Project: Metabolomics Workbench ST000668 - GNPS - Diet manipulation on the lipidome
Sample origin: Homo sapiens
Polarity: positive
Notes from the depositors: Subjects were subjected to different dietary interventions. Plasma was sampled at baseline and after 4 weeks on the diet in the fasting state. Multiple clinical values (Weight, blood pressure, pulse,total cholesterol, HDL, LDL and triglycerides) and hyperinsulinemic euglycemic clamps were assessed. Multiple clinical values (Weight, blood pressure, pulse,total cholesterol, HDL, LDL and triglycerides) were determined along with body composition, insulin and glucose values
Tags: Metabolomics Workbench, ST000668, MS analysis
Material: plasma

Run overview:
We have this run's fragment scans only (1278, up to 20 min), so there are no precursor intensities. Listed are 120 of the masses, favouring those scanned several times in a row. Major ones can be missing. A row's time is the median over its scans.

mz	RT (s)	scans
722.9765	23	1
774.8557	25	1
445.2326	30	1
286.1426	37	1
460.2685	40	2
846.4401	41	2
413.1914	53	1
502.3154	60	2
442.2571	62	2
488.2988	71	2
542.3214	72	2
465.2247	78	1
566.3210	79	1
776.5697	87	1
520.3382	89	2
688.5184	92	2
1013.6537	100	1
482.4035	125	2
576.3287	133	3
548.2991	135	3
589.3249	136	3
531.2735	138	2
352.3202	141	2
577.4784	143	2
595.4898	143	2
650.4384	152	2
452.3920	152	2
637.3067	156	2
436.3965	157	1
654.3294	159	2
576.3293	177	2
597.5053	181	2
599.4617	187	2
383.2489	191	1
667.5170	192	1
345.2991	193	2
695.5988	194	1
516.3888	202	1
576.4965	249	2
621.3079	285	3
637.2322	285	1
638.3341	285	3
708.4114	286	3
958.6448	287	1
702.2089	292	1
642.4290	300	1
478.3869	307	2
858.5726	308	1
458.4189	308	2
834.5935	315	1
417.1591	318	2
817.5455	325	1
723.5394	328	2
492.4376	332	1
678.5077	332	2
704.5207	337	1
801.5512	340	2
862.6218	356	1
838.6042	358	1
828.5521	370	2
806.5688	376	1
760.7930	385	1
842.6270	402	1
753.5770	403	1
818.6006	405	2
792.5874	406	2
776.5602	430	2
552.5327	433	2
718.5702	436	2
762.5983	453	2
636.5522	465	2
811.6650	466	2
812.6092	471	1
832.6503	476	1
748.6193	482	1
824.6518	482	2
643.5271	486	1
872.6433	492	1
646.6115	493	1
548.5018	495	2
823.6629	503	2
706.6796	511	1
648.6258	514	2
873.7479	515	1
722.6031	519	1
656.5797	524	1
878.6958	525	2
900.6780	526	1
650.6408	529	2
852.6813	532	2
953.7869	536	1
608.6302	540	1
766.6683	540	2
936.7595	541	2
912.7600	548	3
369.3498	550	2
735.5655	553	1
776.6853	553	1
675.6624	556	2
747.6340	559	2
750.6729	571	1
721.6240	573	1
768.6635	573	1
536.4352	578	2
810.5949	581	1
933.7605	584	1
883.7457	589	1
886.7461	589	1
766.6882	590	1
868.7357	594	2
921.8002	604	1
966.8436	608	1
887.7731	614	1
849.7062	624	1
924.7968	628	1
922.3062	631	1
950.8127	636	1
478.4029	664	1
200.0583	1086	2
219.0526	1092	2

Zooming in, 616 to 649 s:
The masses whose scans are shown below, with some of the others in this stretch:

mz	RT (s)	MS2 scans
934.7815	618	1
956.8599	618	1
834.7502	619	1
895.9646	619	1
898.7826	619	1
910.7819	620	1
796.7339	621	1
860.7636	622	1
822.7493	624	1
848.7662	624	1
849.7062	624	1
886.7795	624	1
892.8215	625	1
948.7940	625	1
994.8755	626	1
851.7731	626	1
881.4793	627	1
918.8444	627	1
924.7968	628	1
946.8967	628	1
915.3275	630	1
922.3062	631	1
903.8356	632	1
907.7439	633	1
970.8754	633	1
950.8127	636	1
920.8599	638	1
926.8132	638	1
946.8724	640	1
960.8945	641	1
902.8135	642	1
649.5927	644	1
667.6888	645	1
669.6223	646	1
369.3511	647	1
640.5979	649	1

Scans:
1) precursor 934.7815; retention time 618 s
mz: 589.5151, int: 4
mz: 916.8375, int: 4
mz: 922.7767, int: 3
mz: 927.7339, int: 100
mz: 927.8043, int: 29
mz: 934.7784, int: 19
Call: Ion formula probably C60H104NO6+. Much of the strong signal is not assigned to this ion.

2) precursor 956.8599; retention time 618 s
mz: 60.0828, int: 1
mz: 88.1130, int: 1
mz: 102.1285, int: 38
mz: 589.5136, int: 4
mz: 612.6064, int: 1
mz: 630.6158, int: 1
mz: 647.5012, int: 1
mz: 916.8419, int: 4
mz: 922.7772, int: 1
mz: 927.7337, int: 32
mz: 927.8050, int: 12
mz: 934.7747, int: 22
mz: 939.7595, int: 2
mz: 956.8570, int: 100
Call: Ion formula probably C61H114NO6+.

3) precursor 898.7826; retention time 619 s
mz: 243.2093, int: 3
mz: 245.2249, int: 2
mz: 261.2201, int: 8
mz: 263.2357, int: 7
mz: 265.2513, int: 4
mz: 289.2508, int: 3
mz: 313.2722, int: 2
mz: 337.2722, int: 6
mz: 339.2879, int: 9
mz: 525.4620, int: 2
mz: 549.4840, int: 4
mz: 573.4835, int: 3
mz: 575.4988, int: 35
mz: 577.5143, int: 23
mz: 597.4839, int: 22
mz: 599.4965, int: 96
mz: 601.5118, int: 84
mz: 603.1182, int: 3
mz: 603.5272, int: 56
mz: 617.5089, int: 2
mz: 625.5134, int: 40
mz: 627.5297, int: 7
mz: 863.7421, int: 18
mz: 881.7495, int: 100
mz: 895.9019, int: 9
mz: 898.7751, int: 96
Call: Formula only (level 4): ion C57H104NO6+; adduct uncertain.
Peaks:
  261.2201 C18H29O+
  263.2357 C18H31O+
  265.2513 C18H33O+
  337.2722 C21H37O3+
  339.2879 C21H39O3+
  549.4840 C35H65O4+
  575.4988 C37H67O4+
  577.5143 C37H69O4+
  597.4839 C39H65O4+
  625.5134 C41H69O4+
  627.5297 C41H71O4+
  863.7421 C57H99O5+ (loss of H2O + NH3)
  898.7751 C57H104NO6+ precursor

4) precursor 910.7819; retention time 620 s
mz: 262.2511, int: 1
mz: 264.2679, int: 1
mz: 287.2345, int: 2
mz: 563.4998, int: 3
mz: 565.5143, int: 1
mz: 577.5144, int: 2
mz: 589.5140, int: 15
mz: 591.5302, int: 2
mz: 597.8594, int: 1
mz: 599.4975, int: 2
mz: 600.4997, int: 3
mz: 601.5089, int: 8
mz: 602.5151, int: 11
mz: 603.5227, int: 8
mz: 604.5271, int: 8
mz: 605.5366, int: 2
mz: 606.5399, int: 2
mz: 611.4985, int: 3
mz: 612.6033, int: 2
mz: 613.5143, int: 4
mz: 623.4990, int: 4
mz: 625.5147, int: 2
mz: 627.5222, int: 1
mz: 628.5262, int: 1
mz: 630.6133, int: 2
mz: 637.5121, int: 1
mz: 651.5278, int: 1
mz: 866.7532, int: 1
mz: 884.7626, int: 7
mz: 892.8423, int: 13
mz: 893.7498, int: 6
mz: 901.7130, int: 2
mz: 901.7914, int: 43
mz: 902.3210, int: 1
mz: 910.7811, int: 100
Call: Ion formula probably C58H104NO6+.

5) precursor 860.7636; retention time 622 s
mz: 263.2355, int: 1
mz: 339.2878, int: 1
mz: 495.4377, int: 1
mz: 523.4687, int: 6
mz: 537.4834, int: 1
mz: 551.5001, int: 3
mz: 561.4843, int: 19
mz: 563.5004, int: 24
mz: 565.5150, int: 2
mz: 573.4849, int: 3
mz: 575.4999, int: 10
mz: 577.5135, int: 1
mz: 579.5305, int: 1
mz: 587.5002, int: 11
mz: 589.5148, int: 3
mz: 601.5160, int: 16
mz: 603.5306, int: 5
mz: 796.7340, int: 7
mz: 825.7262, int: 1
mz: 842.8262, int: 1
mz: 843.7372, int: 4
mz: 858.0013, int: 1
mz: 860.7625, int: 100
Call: The ion is C54H102NO6+. Likely class: Glycerolipids.
Peaks:
  523.4687 C33H63O4+
  551.5001 C35H67O4+
  561.4843 C36H65O4+
  563.5004 C36H67O4+
  565.5150 C36H69O4+
  573.4849 C37H65O4+
  575.4999 C37H67O4+
  577.5135 C37H69O4+
  587.5002 C38H67O4+
  589.5148 C38H69O4+
  601.5160 C39H69O4+
  603.5306 C39H71O4+
  796.7340 C49H98NO6+ (loss of C5H4)
  843.7372 C54H99O6+ (loss of NH3)
  860.7625 C54H102NO6+ precursor

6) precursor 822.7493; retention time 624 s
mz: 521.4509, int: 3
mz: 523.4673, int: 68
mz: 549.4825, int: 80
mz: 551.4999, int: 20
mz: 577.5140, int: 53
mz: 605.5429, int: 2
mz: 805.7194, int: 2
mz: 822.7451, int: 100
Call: Lipid: TG 48:1 (C51H96O6, [M+NH4]+). Only the total of carbons and double bonds is known.
Peaks:
  523.4673 C33H63O4+
  549.4825 C35H65O4+
  551.4999 C35H67O4+
  577.5140 C37H69O4+
  822.7451 C51H100NO6+ precursor

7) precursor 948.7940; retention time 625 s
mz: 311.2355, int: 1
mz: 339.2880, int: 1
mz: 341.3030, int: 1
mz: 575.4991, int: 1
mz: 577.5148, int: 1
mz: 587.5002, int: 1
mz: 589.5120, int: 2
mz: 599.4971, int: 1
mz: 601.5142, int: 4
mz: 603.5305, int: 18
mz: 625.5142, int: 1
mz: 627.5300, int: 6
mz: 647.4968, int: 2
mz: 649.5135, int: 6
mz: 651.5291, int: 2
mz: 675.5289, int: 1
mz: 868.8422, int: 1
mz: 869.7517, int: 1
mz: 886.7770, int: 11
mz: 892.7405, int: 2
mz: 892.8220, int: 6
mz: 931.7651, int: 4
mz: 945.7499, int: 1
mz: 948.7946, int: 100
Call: The ion is C61H106NO6+. Likely class: Glycerolipids.
Peaks:
  311.2355 C22H31O+
  339.2880 C21H39O3+
  341.3030 C21H41O3+
  587.5002 C38H67O4+
  601.5142 C39H69O4+
  603.5305 C39H71O4+
  625.5142 C41H69O4+
  627.5300 C41H71O4+
  649.5135 C43H69O4+
  651.5291 C43H71O4+
  869.7517 C56H101O6+ (loss of C5H5N)
  892.7405 C57H98NO6+ (loss of C4H8)
  948.7946 C61H106NO6+ precursor

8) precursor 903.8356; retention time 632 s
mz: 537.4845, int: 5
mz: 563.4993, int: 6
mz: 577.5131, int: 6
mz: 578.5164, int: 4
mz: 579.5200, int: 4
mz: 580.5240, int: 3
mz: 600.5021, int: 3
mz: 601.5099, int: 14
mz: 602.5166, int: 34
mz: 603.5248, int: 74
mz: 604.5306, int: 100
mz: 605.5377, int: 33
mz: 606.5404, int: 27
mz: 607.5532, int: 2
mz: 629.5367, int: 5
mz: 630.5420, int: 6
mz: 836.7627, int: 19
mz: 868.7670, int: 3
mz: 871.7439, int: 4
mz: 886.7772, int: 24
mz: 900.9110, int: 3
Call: Ion formula probably C58H111O6+. This ion alone may not settle the call.

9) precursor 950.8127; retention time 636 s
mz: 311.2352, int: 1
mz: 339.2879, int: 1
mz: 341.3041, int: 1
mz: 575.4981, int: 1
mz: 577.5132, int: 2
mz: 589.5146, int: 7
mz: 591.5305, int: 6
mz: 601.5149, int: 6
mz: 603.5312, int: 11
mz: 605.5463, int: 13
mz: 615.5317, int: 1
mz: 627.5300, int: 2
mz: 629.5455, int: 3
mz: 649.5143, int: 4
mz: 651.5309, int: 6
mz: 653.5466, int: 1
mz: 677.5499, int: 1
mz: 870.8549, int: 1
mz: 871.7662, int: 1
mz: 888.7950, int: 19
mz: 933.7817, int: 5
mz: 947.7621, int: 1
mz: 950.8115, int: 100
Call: The ion is C61H108NO6+. Likely class: Glycerolipids.
Peaks:
  339.2879 C21H39O3+
  575.4981 C37H67O4+
  589.5146 C38H69O4+
  591.5305 C38H71O4+
  601.5149 C39H69O4+
  603.5312 C39H71O4+
  605.5463 C39H73O4+
  615.5317 C40H71O4+
  627.5300 C41H71O4+
  629.5455 C41H73O4+
  649.5143 C43H69O4+
  651.5309 C43H71O4+
  653.5466 C43H73O4+
  677.5499 C45H73O4+
  933.7817 C61H105O6+ (loss of NH3)
  950.8115 C61H108NO6+ precursor

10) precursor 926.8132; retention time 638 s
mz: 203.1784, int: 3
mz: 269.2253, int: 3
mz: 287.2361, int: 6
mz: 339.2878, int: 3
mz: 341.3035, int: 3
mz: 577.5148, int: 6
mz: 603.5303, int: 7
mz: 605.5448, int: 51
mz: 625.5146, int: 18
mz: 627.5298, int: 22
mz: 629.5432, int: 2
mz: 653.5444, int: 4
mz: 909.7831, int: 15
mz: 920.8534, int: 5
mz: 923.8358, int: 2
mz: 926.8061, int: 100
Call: triacylglycerol; TG 56:5; C59H104O6; [M+NH4]+. Only the total of carbons and double bonds is known.
Peaks:
  203.1784 C15H23+
  269.2253 C20H29+
  287.2361 C20H31O+
  339.2878 C21H39O3+
  341.3035 C21H41O3+
  577.5148 C37H69O4+
  603.5303 C39H71O4+
  605.5448 C39H73O4+
  625.5146 C41H69O4+
  627.5298 C41H71O4+
  653.5444 C43H73O4+
  909.7831 C59H105O6+ (loss of NH3)
  926.8061 C59H108NO6+ precursor

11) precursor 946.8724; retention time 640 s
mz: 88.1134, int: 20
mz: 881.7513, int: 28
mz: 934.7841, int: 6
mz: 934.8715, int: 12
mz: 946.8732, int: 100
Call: Ion formula probably C60H116NO6+. This scan alone may not settle the call.

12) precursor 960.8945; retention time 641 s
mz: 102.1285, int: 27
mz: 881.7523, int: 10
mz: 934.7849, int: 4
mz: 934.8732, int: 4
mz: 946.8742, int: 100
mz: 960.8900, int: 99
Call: Ion formula probably C61H118NO6+.
Peaks:
  946.8742 C60H116NO6+ (loss of CH2)
  960.8900 C61H118NO6+ precursor

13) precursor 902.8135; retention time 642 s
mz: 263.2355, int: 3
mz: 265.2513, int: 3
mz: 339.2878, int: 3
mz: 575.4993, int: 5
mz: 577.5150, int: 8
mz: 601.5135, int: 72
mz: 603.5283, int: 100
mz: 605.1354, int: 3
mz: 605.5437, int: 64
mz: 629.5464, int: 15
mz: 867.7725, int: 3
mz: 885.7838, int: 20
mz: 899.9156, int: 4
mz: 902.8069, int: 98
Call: triacylglycerol; TG 54:3; C57H104O6; [M+NH4]+.
Peaks:
  575.4993 C37H67O4+
  577.5150 C37H69O4+
  601.5135 C39H69O4+
  629.5464 C41H73O4+
  885.7838 C57H105O6+ (loss of NH3)
  902.8069 C57H108NO6+ precursor

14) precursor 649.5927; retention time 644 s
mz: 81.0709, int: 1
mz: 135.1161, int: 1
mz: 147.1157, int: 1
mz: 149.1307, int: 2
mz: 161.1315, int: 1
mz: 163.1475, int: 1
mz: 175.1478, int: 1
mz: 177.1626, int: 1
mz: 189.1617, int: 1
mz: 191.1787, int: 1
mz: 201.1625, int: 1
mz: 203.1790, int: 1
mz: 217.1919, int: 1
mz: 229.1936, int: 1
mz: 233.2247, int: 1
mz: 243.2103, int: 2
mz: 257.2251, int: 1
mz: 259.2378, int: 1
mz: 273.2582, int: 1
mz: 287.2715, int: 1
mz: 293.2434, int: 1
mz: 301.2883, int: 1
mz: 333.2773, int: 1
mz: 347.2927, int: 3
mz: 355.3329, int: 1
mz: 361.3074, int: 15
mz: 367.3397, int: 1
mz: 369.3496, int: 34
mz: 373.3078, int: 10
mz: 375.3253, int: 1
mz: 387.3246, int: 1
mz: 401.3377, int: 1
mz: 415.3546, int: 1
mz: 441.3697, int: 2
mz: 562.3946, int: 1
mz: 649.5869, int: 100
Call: A weak lead: CE 18:2, C45H76O2, [M+H]+.
Peaks:
  135.1161 C10H15+
  147.1157 C11H15+
  161.1315 C12H17+
  203.1790 C15H23+
  243.2103 C18H27+
  257.2251 C19H29+
  347.2927 C23H39O2+
  361.3074 C24H41O2+
  369.3496 C27H45+
  373.3078 C25H41O2+
  387.3246 C26H43O2+
  441.3697 C30H49O2+
  649.5869 C45H77O2+ precursor

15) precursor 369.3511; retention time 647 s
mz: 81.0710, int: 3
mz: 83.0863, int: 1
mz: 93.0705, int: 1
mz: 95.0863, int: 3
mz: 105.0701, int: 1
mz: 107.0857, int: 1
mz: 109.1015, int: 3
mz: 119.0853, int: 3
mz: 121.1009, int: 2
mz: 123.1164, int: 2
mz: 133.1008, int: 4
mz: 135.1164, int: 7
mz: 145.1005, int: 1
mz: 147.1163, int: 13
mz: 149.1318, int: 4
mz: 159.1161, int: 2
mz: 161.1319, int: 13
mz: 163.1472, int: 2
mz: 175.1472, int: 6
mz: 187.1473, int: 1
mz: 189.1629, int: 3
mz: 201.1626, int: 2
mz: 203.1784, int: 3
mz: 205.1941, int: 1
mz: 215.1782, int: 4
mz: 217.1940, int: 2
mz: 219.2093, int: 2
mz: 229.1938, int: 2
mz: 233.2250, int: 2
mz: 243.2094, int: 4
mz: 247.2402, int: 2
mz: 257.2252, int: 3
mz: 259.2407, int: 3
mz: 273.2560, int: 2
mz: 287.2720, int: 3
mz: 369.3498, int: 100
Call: The ion is C27H45+. Likely class: Steroids and steroid derivatives.
Peaks:
  83.0863 C6H11+
  93.0705 C7H9+
  95.0863 C7H11+
  105.0701 C8H9+
  107.0857 C8H11+
  109.1015 C8H13+
  119.0853 C9H11+
  121.1009 C9H13+
  123.1164 C9H15+
  133.1008 C10H13+
  135.1164 C10H15+
  145.1005 C11H13+
  147.1163 C11H15+
  149.1318 C11H17+
  159.1161 C12H15+
  161.1319 C12H17+
  163.1472 C12H19+
  175.1472 C13H19+
  187.1473 C14H19+
  189.1629 C14H21+
  201.1626 C15H21+
  203.1784 C15H23+
  205.1941 C15H25+
  215.1782 C16H23+
  217.1940 C16H25+
  219.2093 C16H27+
  229.1938 C17H25+
  233.2250 C17H29+
  243.2094 C18H27+
  247.2402 C18H31+
  257.2252 C19H29+
  259.2407 C19H31+
  273.2560 C20H33+ (loss of C7H12)
  287.2720 C21H35+ (loss of C6H10)
  369.3498 C27H45+ precursor

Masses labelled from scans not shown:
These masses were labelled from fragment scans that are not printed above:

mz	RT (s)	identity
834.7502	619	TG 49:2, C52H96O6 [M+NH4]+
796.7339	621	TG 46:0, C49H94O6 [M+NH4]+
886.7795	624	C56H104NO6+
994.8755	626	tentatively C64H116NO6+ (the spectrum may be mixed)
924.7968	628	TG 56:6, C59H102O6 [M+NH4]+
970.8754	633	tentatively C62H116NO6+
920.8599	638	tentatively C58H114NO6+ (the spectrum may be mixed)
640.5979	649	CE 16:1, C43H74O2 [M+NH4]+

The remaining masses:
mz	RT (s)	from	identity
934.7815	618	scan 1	tentatively C60H104NO6+ (the spectrum may be mixed)
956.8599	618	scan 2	tentatively C61H114NO6+
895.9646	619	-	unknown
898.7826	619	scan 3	C57H104NO6+
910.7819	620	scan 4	tentatively C58H104NO6+
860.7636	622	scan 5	C54H102NO6+
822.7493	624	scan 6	TG 48:1, C51H96O6 [M+NH4]+
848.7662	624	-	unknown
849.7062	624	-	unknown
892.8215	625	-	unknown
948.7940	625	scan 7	C61H106NO6+
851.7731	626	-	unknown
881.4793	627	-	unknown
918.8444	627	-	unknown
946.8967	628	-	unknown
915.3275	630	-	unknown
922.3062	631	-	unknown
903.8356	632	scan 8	tentatively C58H111O6+
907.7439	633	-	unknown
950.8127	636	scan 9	C61H108NO6+
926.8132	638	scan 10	TG 56:5, C59H104O6 [M+NH4]+
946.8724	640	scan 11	tentatively C60H116NO6+
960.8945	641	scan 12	tentatively C61H118NO6+
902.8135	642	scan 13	TG 54:3, C57H104O6 [M+NH4]+
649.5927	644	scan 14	tentatively CE 18:2, C45H76O2 [M+H]+
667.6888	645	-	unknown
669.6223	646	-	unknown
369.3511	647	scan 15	C27H45+